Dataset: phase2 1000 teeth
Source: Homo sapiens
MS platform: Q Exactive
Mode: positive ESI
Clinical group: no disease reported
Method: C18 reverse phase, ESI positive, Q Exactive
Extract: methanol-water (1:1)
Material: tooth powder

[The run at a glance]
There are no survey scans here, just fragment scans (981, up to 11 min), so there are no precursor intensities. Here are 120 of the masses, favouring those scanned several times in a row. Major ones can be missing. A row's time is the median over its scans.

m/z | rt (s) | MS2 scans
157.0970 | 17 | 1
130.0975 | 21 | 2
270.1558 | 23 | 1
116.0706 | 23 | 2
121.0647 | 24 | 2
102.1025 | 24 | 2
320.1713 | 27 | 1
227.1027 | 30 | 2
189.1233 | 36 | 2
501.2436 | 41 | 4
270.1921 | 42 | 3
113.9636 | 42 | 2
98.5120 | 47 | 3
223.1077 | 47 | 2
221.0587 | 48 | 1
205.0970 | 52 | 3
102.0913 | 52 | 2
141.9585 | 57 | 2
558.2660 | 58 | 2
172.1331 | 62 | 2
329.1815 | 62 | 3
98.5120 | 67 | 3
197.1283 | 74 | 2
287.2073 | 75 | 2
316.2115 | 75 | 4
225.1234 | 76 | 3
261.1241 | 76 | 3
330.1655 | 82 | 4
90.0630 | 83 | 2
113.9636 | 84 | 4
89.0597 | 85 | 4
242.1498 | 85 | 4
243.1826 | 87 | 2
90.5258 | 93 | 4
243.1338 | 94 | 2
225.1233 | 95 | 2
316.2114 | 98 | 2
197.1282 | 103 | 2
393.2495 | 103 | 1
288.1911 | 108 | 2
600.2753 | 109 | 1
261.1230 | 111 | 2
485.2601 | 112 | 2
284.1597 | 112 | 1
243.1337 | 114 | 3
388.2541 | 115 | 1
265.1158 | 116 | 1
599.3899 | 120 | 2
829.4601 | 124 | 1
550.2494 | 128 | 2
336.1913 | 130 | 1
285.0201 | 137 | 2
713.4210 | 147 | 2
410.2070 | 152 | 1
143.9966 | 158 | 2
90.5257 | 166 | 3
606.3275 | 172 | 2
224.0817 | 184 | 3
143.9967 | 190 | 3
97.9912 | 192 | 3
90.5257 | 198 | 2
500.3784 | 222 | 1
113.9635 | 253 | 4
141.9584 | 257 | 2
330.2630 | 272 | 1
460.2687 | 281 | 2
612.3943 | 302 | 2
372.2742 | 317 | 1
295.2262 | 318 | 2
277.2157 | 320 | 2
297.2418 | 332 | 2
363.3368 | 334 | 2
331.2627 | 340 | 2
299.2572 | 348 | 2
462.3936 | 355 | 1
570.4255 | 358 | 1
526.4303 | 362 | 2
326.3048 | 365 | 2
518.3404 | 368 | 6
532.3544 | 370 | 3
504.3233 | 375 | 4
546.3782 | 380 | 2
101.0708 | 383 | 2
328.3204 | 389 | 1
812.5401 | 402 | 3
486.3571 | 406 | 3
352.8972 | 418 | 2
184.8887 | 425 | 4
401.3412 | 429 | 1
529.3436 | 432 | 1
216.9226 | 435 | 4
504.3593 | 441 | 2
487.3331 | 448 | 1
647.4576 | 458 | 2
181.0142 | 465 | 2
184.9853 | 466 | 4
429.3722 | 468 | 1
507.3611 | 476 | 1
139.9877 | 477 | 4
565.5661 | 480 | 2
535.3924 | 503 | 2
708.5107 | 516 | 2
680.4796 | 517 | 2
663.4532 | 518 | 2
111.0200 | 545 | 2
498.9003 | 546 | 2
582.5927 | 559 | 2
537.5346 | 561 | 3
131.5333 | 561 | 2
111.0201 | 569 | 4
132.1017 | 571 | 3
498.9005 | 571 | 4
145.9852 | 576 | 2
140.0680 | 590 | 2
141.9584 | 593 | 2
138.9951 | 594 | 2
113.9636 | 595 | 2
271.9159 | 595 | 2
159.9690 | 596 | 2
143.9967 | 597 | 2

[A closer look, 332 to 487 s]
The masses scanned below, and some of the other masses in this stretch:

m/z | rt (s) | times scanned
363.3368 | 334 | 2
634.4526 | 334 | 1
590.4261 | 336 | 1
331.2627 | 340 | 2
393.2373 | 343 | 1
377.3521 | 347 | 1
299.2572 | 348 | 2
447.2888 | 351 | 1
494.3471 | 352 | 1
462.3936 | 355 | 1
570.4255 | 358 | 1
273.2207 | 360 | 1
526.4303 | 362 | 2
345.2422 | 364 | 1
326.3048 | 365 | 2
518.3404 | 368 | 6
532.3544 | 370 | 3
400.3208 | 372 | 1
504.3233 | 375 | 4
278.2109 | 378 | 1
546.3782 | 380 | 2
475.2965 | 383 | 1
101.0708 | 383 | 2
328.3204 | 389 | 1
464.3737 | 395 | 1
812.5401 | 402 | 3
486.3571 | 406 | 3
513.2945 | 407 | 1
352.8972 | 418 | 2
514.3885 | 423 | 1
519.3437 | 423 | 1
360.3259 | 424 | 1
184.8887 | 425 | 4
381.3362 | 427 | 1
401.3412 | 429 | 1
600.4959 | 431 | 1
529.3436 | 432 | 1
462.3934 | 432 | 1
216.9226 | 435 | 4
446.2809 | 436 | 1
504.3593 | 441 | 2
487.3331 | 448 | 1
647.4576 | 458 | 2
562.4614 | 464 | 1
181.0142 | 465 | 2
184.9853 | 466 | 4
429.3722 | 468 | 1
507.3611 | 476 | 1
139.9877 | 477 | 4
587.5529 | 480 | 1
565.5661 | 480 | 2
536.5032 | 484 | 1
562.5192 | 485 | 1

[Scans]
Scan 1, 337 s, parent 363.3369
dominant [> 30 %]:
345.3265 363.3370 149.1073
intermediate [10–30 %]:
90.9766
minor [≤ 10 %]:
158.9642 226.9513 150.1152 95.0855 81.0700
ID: Likely formula C23H42N2O ([M+H]+, ion C23H43N2O+). (p = 0.88)

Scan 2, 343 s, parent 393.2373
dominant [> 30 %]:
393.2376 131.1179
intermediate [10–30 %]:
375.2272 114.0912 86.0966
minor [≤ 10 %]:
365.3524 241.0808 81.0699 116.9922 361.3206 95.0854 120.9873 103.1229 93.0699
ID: Ion formula probably C21H33N2O5+. (p = 0.66)

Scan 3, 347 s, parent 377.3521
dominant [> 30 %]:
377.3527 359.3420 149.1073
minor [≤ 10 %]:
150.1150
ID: Likely formula C24H44N2O ([M+H]+, ion C24H45N2O+). (p = 0.92)

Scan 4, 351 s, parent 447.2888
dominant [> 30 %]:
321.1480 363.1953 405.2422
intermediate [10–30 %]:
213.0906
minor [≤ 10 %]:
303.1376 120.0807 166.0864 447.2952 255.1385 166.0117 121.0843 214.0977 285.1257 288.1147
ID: Likely formula C30H38O3 ([M+H]+, ion C30H39O3+). (p = 0.93)

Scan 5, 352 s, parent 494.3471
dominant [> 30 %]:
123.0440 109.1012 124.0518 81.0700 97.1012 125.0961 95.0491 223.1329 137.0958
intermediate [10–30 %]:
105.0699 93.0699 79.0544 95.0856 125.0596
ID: Ion formula probably C28H48NO6+. (p = 0.53)

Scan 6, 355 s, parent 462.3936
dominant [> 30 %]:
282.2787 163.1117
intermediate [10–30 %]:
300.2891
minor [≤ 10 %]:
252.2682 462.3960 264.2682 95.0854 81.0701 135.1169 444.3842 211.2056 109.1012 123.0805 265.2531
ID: Ion formula probably C29H52NO3+. (p = 0.77)

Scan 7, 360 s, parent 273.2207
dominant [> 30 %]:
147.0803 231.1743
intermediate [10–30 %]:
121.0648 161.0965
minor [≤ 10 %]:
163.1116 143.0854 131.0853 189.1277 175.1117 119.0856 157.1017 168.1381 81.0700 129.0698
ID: The ion is C19H29O+. (p = 1.00) Class: Prenol lipids.

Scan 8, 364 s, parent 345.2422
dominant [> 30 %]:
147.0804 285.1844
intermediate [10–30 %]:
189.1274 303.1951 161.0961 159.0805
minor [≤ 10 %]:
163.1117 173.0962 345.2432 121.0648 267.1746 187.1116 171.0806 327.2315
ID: The ion is C22H33O3+. (p = 1.00)

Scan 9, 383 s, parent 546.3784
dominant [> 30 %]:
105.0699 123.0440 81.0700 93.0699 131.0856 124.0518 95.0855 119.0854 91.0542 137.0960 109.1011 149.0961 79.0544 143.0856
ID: The ion is C32H52NO6+. (p = 0.91)

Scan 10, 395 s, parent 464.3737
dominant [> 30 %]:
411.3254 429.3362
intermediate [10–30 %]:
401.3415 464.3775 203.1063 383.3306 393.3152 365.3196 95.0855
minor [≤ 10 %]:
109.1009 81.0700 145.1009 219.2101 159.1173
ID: Likely formula C28H46O4 ([M+NH4]+, ion C28H50NO4+). (p = 0.99). Class: Steroids and steroid derivatives.
Chance of each structure for C28H46O4 [M+NH4]+:
  CC(C)CCCC(C)C1CCC2C3C4OC(C)C5(CCC(O)CC5(O)C4=O)C3CCC12C (0.10)
  CC(C)CCCC(C)C1CCC2C3=C(CCC21C)C1(C)CCC(O)CC1(CCO)C(=O)O3 (0.05)
  CC(C)CCCC(C)C1CCC2C3C(O)C=C4CC(O)CC(C(=O)O)C4(C)C3CCC12C (0.04)
  CC(C)CCCC(C)C1CCC2C3C(CCC12C)C1(C)C(=CC3(O)O)CCCC1C(=O)O (0.03)
  CC(C)CCCC(C)C1CCC2C3CC(=O)C4(O)CC(OC=O)CCC4(C)C3CCC12C (0.03)
  none of these (0.75)

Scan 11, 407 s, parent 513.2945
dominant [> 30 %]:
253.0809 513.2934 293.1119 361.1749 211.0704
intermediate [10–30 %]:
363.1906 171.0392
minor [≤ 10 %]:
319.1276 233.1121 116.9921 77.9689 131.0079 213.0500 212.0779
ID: Formula candidates: C31H46O2PS+, score 0.20.

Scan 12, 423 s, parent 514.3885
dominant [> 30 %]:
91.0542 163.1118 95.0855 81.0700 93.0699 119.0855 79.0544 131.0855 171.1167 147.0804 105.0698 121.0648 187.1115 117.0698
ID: The ion is C32H52NO4+. (p = 0.97)

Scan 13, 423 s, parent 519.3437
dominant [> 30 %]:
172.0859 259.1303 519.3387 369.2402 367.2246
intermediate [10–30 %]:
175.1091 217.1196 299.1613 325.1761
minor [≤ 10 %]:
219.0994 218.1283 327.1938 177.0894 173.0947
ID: The ion is C32H48NaO4+. This ion alone may not settle the call. (p = 0.95)

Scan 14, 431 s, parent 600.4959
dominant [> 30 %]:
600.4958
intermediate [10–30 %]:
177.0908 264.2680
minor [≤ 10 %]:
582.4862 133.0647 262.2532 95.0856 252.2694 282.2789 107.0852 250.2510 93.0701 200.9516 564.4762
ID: Mass differences fit H2O to 582.4862. Fragments with one fitting formula: 95.0856 C7H11+. Formula candidates: C38H66NO4+, score 0.80; C36H67NNaO4+, score 0.20. Top candidate: [M+H]+ of C38H65NO4.

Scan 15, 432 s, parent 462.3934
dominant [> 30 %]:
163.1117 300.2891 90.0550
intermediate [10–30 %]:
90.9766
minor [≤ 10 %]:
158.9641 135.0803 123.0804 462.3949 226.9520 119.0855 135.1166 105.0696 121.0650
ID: Ion formula probably C29H52NO3+. (p = 0.86)

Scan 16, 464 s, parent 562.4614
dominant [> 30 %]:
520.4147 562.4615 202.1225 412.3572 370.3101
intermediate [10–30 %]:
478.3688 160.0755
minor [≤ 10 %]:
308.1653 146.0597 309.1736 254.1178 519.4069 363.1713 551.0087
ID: Formula only (level 4): ion C38H60NO2+; adduct uncertain.

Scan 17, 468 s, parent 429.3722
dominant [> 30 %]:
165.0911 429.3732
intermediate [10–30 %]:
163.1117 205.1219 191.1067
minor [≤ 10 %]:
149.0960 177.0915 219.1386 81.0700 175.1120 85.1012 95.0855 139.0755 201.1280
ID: The ion is C29H49O2+. (p = 0.99) Class: Prenol lipids.

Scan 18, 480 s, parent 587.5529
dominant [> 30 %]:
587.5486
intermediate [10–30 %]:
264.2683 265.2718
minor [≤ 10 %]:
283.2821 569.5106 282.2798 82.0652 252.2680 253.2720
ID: Ion formula probably C38H71N2O2+. A better scan would help confirm this. (p = 0.80).
Chance of each structure for C38H70N2O2 [M+H]+:
  CCCCCC=CCC=CCCCCCCCC(=O)NCCCCNC(=O)CCCCCCCC=CCCCCCC (in silico) (0.09)
  CCCCCC=CCC=CCCCCCCCC(=O)NCCNC(=O)CCCCCCCC=CCCCCCCCC (0.03)
  none of these (0.88)

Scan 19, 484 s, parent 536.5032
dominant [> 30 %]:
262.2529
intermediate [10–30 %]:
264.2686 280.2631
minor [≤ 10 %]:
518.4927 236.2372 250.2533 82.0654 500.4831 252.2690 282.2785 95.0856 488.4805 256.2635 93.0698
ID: Likely formula C34H65NO3 ([M+H]+, ion C34H66NO3+). (p = 0.94) Class: Sphingolipids.

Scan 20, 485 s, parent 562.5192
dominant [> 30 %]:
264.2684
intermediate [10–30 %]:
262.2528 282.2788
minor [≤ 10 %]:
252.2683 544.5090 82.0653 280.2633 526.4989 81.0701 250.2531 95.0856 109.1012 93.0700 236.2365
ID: Lipid: Cer 18:1;O2/18:2 (C36H67NO3, [M+H]+).

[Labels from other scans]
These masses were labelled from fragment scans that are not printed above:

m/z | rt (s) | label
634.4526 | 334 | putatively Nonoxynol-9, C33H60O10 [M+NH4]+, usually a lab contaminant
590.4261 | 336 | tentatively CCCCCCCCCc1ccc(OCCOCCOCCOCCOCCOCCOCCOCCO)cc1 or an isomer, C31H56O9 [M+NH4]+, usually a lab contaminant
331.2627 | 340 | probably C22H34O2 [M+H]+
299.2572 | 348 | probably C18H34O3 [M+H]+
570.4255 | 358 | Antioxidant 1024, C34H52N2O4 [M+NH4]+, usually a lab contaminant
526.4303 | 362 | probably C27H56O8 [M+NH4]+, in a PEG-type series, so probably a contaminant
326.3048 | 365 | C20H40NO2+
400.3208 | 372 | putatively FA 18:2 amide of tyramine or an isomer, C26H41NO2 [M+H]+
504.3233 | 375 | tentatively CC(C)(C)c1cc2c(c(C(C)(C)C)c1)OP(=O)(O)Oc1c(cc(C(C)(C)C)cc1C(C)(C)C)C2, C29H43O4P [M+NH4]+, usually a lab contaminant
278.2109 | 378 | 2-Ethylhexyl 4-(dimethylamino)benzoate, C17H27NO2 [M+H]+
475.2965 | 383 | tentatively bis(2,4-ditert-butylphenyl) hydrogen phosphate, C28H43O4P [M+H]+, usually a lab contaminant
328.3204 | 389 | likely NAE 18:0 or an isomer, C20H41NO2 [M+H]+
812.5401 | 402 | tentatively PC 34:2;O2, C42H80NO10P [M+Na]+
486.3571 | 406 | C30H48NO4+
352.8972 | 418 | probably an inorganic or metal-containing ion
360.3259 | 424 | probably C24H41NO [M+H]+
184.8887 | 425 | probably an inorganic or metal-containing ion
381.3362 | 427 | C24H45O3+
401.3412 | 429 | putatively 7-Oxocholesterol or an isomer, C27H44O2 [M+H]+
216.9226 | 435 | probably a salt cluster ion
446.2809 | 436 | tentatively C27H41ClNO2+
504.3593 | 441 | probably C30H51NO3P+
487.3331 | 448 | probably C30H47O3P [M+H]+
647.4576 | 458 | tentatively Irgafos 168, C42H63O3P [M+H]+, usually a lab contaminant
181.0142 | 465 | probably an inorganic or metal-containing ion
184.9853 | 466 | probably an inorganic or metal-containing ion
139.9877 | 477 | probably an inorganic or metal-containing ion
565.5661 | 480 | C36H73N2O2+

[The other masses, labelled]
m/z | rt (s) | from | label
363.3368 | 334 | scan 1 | probably C23H42N2O [M+H]+
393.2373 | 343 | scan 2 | tentatively C21H33N2O5+
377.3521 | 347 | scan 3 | probably C24H44N2O [M+H]+
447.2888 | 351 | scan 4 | probably C30H38O3 [M+H]+
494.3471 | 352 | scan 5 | tentatively C28H48NO6+
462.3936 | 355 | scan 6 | tentatively C29H52NO3+
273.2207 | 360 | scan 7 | C19H29O+
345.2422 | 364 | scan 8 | C22H33O3+
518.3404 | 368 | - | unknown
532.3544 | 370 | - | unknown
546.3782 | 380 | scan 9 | C32H52NO6+
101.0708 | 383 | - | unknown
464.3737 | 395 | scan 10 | probably C28H46O4 [M+NH4]+
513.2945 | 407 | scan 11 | unknown
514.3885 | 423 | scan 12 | C32H52NO4+
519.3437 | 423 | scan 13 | probably C32H48NaO4+
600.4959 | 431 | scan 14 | unknown
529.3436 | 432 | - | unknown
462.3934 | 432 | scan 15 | tentatively C29H52NO3+
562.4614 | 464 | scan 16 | C38H60NO2+
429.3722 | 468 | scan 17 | C29H49O2+
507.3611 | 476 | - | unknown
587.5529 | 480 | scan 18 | tentatively C38H71N2O2+
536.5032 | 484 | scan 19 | probably C34H65NO3 [M+H]+
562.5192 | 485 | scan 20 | Cer 18:1;O2/18:2, C36H67NO3 [M+H]+